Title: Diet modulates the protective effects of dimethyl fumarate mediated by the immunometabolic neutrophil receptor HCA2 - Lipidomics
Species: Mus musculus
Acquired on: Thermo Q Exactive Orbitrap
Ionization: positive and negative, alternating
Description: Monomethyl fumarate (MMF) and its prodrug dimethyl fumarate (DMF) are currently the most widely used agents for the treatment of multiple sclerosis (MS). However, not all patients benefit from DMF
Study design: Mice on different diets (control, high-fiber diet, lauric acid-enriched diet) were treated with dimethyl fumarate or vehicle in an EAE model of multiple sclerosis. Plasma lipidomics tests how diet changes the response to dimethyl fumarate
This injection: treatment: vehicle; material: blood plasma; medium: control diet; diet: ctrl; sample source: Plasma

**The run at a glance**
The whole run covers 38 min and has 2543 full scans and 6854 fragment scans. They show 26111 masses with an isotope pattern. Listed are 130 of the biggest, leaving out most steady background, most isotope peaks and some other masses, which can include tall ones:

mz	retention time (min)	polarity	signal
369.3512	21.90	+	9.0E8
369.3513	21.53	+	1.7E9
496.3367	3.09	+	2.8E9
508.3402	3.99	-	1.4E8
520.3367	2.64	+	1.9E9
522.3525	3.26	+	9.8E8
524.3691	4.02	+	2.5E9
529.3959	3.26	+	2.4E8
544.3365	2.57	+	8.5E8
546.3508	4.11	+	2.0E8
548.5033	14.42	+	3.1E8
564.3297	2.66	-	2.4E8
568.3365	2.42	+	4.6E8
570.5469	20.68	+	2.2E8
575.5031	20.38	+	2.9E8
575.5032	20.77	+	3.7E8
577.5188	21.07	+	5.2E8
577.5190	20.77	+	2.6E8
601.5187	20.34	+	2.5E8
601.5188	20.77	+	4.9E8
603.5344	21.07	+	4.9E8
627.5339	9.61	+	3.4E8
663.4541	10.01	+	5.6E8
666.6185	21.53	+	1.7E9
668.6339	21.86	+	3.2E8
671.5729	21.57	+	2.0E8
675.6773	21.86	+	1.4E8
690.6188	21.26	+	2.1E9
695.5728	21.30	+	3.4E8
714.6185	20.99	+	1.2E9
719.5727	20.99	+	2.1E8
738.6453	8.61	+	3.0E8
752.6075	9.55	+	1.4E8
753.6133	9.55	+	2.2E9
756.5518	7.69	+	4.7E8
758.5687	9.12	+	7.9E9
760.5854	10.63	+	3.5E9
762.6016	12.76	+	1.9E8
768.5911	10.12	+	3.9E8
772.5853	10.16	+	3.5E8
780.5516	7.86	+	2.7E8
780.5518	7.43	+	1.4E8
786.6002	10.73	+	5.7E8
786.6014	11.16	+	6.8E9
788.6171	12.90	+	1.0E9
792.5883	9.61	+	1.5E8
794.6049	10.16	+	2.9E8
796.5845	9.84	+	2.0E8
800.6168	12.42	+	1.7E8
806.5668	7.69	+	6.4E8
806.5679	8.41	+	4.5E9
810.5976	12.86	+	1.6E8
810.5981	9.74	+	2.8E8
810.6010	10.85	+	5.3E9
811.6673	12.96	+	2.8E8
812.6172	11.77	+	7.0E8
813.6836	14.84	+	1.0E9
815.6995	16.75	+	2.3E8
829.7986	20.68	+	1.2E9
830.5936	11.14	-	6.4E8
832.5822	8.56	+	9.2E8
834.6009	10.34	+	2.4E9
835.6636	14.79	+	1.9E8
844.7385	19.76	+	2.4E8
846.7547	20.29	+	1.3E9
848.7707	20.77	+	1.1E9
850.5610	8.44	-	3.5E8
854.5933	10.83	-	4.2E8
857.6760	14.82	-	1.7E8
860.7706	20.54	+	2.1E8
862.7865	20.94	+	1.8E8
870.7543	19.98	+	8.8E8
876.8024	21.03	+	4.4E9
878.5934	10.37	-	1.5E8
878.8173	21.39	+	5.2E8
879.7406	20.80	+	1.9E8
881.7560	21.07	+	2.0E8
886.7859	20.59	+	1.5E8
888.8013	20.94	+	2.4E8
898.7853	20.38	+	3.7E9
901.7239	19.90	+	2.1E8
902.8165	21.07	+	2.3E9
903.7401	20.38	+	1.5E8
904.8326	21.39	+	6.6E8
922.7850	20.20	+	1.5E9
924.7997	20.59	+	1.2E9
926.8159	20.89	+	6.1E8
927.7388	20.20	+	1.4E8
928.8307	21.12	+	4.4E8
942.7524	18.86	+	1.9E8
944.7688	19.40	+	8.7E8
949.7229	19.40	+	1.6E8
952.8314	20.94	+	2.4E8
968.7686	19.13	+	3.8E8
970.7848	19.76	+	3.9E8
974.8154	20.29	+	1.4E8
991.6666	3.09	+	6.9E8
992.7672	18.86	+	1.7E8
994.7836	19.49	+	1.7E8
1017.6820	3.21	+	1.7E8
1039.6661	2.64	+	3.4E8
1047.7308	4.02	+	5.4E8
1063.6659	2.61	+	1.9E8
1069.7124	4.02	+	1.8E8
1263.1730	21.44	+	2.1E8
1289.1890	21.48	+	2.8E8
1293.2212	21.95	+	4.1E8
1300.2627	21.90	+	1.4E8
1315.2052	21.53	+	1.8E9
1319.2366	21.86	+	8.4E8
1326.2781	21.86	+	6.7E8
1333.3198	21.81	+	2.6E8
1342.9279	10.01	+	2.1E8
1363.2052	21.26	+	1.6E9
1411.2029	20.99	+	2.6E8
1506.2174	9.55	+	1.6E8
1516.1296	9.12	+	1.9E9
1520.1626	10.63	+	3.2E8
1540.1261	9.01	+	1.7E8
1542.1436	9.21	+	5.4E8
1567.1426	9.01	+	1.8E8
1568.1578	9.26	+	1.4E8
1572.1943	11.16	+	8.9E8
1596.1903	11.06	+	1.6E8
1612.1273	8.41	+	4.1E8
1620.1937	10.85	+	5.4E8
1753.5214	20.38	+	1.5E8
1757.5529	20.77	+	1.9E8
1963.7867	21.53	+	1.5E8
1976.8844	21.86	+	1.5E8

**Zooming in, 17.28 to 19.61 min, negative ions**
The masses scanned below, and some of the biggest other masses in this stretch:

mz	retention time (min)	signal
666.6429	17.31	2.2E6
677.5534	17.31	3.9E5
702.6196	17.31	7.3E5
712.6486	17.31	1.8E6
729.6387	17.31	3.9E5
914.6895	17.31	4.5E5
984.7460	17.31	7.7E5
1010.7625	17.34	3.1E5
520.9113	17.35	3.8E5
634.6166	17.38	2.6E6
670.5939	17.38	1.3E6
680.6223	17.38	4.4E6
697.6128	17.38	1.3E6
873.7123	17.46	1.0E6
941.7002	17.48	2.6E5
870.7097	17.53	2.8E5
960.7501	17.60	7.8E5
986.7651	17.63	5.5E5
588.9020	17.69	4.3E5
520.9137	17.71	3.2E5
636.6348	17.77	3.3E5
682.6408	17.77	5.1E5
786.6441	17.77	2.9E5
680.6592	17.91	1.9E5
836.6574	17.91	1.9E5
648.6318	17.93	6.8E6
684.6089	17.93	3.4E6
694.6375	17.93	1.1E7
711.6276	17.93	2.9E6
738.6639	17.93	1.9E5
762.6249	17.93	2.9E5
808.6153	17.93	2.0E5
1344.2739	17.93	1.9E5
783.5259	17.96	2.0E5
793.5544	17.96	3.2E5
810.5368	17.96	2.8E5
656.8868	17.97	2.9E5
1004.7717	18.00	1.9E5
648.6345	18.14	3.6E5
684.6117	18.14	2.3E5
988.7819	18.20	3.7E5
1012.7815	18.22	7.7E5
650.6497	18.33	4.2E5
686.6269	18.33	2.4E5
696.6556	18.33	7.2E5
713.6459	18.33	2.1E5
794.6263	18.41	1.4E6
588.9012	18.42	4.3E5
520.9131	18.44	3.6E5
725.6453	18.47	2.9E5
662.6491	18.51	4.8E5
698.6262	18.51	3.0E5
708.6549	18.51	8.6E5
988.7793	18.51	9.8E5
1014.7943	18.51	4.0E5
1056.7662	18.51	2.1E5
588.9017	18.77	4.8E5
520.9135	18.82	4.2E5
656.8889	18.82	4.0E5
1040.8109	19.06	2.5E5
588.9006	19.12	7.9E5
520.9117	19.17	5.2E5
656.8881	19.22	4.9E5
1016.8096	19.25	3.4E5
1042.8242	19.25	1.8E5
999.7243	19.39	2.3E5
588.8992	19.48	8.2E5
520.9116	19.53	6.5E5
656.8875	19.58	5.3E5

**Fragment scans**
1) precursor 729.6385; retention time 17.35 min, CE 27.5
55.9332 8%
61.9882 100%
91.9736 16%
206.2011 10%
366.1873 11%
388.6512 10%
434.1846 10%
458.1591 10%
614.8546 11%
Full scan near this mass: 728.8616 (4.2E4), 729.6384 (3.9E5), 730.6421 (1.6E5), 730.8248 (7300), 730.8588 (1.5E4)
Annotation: Tentative formulas, best first: C42H85N2O7-, score 0.10.

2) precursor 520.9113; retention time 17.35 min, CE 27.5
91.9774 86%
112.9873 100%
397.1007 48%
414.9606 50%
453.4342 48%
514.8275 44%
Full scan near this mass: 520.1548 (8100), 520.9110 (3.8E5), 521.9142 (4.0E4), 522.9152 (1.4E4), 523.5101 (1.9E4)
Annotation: Reads as inorganic or metal-containing ion. Confidence 0.65.

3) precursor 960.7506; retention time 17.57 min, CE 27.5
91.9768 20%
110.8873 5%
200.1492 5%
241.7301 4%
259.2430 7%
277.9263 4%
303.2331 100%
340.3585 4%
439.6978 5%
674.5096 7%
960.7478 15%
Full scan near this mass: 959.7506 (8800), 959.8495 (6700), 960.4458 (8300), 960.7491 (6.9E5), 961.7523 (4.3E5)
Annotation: Tentatively CCCCCC=CCC=CCC=CCC=CCCCC(=O)OC(COC=CCCCCCCCCCCCCCCCCCC)COP(=O)(O)OCCNC(=O)CCCCCCCCCCC or a related isomer (C57H104NO8P, [M-H]-). Confidence 0.52. Likely class: Glycerophospholipids. This scan alone may not settle the call.

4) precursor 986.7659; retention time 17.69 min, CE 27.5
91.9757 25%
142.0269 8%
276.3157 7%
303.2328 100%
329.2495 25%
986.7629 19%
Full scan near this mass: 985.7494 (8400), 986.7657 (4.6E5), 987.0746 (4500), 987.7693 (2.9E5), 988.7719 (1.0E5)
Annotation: Tentatively the lipid HexCer 52:6;O2 (C58H103NO8, [M+HCOO]-). Confidence 0.64.

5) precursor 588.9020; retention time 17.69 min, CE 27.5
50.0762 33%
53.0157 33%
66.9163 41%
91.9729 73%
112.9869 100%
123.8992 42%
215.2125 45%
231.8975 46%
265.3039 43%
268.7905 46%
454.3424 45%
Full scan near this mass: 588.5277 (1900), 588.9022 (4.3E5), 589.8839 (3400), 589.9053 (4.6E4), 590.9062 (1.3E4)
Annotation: Reads as inorganic or metal-containing ion. This scan alone may not settle the call. Confidence 0.78.

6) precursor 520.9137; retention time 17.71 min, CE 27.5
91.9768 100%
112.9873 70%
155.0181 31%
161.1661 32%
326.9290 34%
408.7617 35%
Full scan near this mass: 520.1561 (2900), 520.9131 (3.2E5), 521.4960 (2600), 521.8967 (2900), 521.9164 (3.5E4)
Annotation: Reads as inorganic or metal-containing ion. Confidence 0.65.

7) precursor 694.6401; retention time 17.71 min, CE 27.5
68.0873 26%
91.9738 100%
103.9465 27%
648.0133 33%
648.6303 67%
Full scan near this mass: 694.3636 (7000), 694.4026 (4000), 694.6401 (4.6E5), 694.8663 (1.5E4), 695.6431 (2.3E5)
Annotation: Reads as inorganic or metal-containing ion. Confidence 0.65.

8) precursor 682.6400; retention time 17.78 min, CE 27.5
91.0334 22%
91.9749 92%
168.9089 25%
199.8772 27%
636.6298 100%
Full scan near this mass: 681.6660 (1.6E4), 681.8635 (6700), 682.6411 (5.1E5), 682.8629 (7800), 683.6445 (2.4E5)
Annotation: Reads as inorganic or metal-containing ion. Confidence 0.65.

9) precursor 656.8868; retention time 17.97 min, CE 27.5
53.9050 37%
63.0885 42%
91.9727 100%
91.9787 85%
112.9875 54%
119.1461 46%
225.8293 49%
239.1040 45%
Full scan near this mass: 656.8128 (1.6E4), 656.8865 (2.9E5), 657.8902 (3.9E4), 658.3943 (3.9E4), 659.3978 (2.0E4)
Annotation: Reads as inorganic or metal-containing ion. Confidence 0.65.

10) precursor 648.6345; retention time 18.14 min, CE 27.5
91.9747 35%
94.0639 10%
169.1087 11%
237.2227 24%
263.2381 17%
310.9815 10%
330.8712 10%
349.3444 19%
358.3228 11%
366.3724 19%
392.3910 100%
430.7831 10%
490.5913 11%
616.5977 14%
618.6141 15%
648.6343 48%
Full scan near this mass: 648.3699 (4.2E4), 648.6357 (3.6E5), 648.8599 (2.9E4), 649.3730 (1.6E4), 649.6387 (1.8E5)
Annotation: Ion formula C42H82NO3-; adduct and structure open. This scan alone may not settle the call.

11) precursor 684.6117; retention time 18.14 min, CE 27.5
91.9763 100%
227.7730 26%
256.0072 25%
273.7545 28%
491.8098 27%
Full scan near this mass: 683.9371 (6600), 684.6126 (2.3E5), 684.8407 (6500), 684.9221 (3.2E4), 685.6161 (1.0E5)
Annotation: Reads as inorganic or metal-containing ion. Confidence 0.65.

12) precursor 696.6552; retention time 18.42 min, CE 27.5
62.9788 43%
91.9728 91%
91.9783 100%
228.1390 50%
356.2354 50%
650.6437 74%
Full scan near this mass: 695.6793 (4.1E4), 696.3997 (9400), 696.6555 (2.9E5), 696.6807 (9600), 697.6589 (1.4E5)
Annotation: Reads as inorganic or metal-containing ion. Confidence 0.80.

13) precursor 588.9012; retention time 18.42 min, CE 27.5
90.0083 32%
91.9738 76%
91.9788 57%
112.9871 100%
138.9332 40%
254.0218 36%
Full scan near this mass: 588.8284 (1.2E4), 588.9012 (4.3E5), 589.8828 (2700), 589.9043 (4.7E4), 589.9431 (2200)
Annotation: Reads as inorganic or metal-containing ion. Confidence 0.80.

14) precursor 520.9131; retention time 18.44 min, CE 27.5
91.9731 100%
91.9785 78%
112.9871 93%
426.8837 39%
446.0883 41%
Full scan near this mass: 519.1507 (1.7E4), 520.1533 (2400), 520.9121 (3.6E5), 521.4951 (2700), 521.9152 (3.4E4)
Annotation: Reads as inorganic or metal-containing ion. Confidence 0.65.

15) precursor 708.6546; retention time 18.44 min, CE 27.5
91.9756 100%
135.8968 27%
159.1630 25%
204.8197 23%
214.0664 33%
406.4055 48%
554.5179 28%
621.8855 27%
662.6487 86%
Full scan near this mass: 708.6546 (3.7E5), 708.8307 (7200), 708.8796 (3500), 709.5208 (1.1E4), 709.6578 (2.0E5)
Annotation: Neutral losses: CH2O2 to 662.6487. Fragments: 662.6487 C43H84NO3-, 554.5179 C34H68NO4-, 406.4055 C27H52NO-. Ion formula probably C44H86NO5-. Confidence 0.59.

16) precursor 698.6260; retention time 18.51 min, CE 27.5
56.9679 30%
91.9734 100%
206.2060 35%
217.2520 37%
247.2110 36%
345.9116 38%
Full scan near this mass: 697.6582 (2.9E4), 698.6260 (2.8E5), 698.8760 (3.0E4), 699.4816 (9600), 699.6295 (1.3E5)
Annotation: Elutes with scan 15, and together they fit one molecule, C43H85NO3, as [M+HCOO]- there and [M+Cl]- here. That would make the ion C43H85ClNO3-.

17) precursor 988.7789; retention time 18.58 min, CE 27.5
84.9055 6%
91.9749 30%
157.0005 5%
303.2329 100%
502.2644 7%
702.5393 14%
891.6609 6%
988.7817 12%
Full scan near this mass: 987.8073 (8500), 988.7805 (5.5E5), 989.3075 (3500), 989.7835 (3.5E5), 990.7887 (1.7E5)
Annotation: Likely formula C59H108NO8P ([M-H]-, ion C59H107NO8P-). Confidence 0.82. Likely class: Glycerophospholipids. This scan alone may not settle the call.
Structure candidates for C59H108NO8P [M-H]-, most likely first:
- CCCCCC=CCC=CCC=CCC=CCCCC(=O)OC(COC=CCCCCCCCCCCCCCC)COP(=O)(O)OCCNC(=O)CCCCCCCCCCCCCCCCC 0.08
- CCC=CCC=CCC=CCC=CCCCCCCC(=O)OC(COC=CCCCCCCCCCCCCCCCCCC)COP(=O)(O)OCCNC(=O)CCCCCCCCCCCCC 0.05
- CCCCCC=CCC=CCC=CCC=CCCCC(=O)OC(COC=CCCCCCCCCCCCCCCCC)COP(=O)(O)OCCNC(=O)CCCCCCCCCCCCCCC 0.04
- CCC=CCC=CCC=CCC=CCCCCCCC(=O)OC(COC=CCCCCCCCCCCCCCCCCCCCCCCCC)COP(=O)(O)OCCNC(=O)CCCCCCC 0.04
- CCC=CCC=CCC=CCC=CCCCCCCC(=O)OC(COC=CCCCCCCCCCCCCCCCCCCCC)COP(=O)(O)OCCNC(=O)CCCCCCCCCCC 0.04
- not listed 0.75

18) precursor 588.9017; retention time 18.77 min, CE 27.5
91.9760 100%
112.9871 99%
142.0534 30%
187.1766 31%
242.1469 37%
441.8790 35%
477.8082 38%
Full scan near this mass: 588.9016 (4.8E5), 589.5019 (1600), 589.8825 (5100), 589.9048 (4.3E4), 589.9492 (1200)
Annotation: Reads as inorganic or metal-containing ion. Confidence 0.65.

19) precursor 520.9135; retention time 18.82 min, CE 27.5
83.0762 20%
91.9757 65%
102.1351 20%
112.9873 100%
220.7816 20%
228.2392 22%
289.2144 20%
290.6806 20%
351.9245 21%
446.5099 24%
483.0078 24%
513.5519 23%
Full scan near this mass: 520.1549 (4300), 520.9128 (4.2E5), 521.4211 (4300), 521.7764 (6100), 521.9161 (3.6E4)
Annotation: Reads as inorganic or metal-containing ion. Confidence 0.65.

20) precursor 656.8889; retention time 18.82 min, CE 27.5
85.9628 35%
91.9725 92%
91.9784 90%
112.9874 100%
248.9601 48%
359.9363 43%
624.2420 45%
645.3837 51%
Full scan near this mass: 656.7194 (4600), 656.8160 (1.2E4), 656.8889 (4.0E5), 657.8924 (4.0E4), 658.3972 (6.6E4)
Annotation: Reads as inorganic or metal-containing ion. Confidence 0.80.

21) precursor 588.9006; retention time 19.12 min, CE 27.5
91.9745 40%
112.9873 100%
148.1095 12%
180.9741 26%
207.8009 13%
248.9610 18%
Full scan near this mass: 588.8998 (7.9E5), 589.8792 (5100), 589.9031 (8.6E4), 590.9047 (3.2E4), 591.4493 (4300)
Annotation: Reads as inorganic or metal-containing ion. Confidence 0.80.

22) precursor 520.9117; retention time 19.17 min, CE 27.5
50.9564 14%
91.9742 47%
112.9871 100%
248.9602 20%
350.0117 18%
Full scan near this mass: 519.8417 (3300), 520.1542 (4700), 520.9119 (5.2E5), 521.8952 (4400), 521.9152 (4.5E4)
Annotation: Reads as inorganic or metal-containing ion. Confidence 0.65.

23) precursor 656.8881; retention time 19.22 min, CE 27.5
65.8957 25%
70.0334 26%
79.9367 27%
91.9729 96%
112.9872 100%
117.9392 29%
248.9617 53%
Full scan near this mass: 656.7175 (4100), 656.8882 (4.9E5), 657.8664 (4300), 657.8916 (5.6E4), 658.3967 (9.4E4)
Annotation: Reads as inorganic or metal-containing ion. This scan alone may not settle the call. Confidence 0.78.

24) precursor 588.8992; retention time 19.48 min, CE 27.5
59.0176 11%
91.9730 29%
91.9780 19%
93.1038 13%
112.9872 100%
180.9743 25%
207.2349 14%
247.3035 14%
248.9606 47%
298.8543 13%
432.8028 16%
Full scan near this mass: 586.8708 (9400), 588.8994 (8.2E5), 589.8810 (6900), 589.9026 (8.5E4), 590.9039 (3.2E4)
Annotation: Reads as inorganic or metal-containing ion. Confidence 0.80.

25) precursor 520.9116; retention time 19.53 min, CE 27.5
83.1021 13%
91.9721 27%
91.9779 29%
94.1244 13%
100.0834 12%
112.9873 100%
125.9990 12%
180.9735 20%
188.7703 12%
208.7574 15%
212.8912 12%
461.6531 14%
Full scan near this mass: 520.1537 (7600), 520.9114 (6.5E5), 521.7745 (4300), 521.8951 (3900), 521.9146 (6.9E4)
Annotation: Reads as inorganic or metal-containing ion. Confidence 0.80.

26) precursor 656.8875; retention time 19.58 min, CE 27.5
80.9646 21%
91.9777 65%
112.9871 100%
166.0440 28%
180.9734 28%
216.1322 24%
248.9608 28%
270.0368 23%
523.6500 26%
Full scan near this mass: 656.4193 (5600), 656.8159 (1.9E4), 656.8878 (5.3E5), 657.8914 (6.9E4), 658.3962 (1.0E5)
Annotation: Reads as inorganic or metal-containing ion. Confidence 0.80.

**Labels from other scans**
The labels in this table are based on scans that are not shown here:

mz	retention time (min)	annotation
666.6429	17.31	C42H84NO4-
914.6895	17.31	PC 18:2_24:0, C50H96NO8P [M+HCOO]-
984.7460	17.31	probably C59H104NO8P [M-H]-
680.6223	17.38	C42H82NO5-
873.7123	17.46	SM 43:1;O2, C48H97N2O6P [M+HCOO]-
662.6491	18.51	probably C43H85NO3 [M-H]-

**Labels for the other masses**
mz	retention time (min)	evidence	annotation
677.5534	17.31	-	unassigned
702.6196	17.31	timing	probably [M+Cl]- of the molecule that gives 666.6429 (C42H85NO4)
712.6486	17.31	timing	probably [M+HCOO]- of the molecule that gives 666.6429 (C42H85NO4)
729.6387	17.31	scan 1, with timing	probably [M+NO3]- of the molecule that gives 666.6429 (C42H85NO4)
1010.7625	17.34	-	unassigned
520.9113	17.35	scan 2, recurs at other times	probably an inorganic or metal-containing ion (perhaps background, or a peak's tail)
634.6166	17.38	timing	probably [M-H]- of the molecule that gives 680.6223 (C41H81NO3)
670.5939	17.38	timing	probably [M+Cl]- of the molecule that gives 680.6223 (C41H81NO3)
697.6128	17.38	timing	probably [M+NO3]- of the molecule that gives 680.6223 (C41H81NO3)
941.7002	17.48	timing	probably [M+HCOO+HCOONa]- of the molecule that gives 873.7123 (SM 43:1;O2)
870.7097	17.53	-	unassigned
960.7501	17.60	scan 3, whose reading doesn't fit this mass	unassigned
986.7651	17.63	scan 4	tentatively HexCer 52:6;O2, C58H103NO8 [M+HCOO]-
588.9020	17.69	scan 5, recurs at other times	probably an inorganic or metal-containing ion (perhaps background, or a peak's tail)
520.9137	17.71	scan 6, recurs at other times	probably an inorganic or metal-containing ion (perhaps background, or a peak's tail)
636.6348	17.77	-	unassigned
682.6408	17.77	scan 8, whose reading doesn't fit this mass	unassigned
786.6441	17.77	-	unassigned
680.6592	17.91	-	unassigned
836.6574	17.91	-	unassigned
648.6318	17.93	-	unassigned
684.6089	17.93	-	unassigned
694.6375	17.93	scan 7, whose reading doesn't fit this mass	unassigned
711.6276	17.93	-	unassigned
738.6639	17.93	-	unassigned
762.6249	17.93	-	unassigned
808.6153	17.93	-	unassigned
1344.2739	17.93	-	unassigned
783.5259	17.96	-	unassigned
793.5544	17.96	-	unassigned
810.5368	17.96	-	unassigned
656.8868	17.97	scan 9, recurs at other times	probably an inorganic or metal-containing ion (perhaps background, or a peak's tail)
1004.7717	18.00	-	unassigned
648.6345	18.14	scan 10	probably C42H82NO3-
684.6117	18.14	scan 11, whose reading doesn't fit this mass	unassigned
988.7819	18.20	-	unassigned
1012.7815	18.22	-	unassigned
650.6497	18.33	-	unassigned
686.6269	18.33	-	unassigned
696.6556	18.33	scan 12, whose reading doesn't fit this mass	unassigned
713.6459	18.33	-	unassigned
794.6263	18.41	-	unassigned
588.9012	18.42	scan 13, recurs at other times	probably an inorganic or metal-containing ion (perhaps background, or a peak's tail)
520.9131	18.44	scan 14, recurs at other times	probably an inorganic or metal-containing ion (perhaps background, or a peak's tail)
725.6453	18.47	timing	probably [M+NO3]- of the molecule that gives 662.6491 (C43H85NO3)
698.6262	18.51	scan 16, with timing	probably [M+Cl]- of the molecule that gives 662.6491 (C43H85NO3)
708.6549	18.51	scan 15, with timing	probably [M+HCOO]- of the molecule that gives 662.6491 (C43H85NO3)
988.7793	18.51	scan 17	probably C59H108NO8P [M-H]-
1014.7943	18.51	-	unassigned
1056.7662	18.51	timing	probably [M-H+HCOONa]- of the molecule that gives 988.7793 (C59H108NO8P)
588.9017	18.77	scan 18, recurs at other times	probably an inorganic or metal-containing ion (perhaps background, or a peak's tail)
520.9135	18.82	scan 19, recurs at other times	probably an inorganic or metal-containing ion (perhaps background, or a peak's tail)
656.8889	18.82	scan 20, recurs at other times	probably an inorganic or metal-containing ion (perhaps background, or a peak's tail)
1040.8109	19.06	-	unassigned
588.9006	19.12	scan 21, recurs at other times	probably an inorganic or metal-containing ion (perhaps background, or a peak's tail)
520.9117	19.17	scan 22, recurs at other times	probably an inorganic or metal-containing ion (perhaps background, or a peak's tail)
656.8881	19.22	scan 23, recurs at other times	probably an inorganic or metal-containing ion (perhaps background, or a peak's tail)
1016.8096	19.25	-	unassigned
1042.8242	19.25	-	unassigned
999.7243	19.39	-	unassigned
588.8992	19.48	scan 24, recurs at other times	probably an inorganic or metal-containing ion (perhaps background, or a peak's tail)
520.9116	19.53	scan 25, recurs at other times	probably an inorganic or metal-containing ion (perhaps background, or a peak's tail)
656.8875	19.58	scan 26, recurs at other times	probably an inorganic or metal-containing ion (perhaps background, or a peak's tail)

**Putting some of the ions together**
- At 17.31 min, 4 masses probably come from one molecule, C42H85NO4: 666.6429 [M-H]-, 712.6486 [M+HCOO]-, 702.6196 [M+Cl]- and 729.6387 [M+NO3]-.
- At 17.38 min, 4 masses probably come from one molecule, C41H81NO3: 680.6223 [M+HCOO]-, 634.6166 [M-H]-, 670.5939 [M+Cl]- and 697.6128 [M+NO3]-.
- At 17.46 min, 2 masses probably come from one molecule, SM 43:1;O2 (C48H97N2O6P): 873.7123 [M+HCOO]- and 941.7002 [M+HCOO+HCOONa]-.
- At 18.51 min, 2 masses probably come from one molecule, C59H108NO8P: 988.7793 [M-H]- and 1056.7662 [M-H+HCOONa]-.
- At 18.51 min, 4 masses probably come from one molecule, C43H85NO3: 662.6491 [M-H]-, 708.6549 [M+HCOO]-, 698.6262 [M+Cl]- and 725.6453 [M+NO3]-.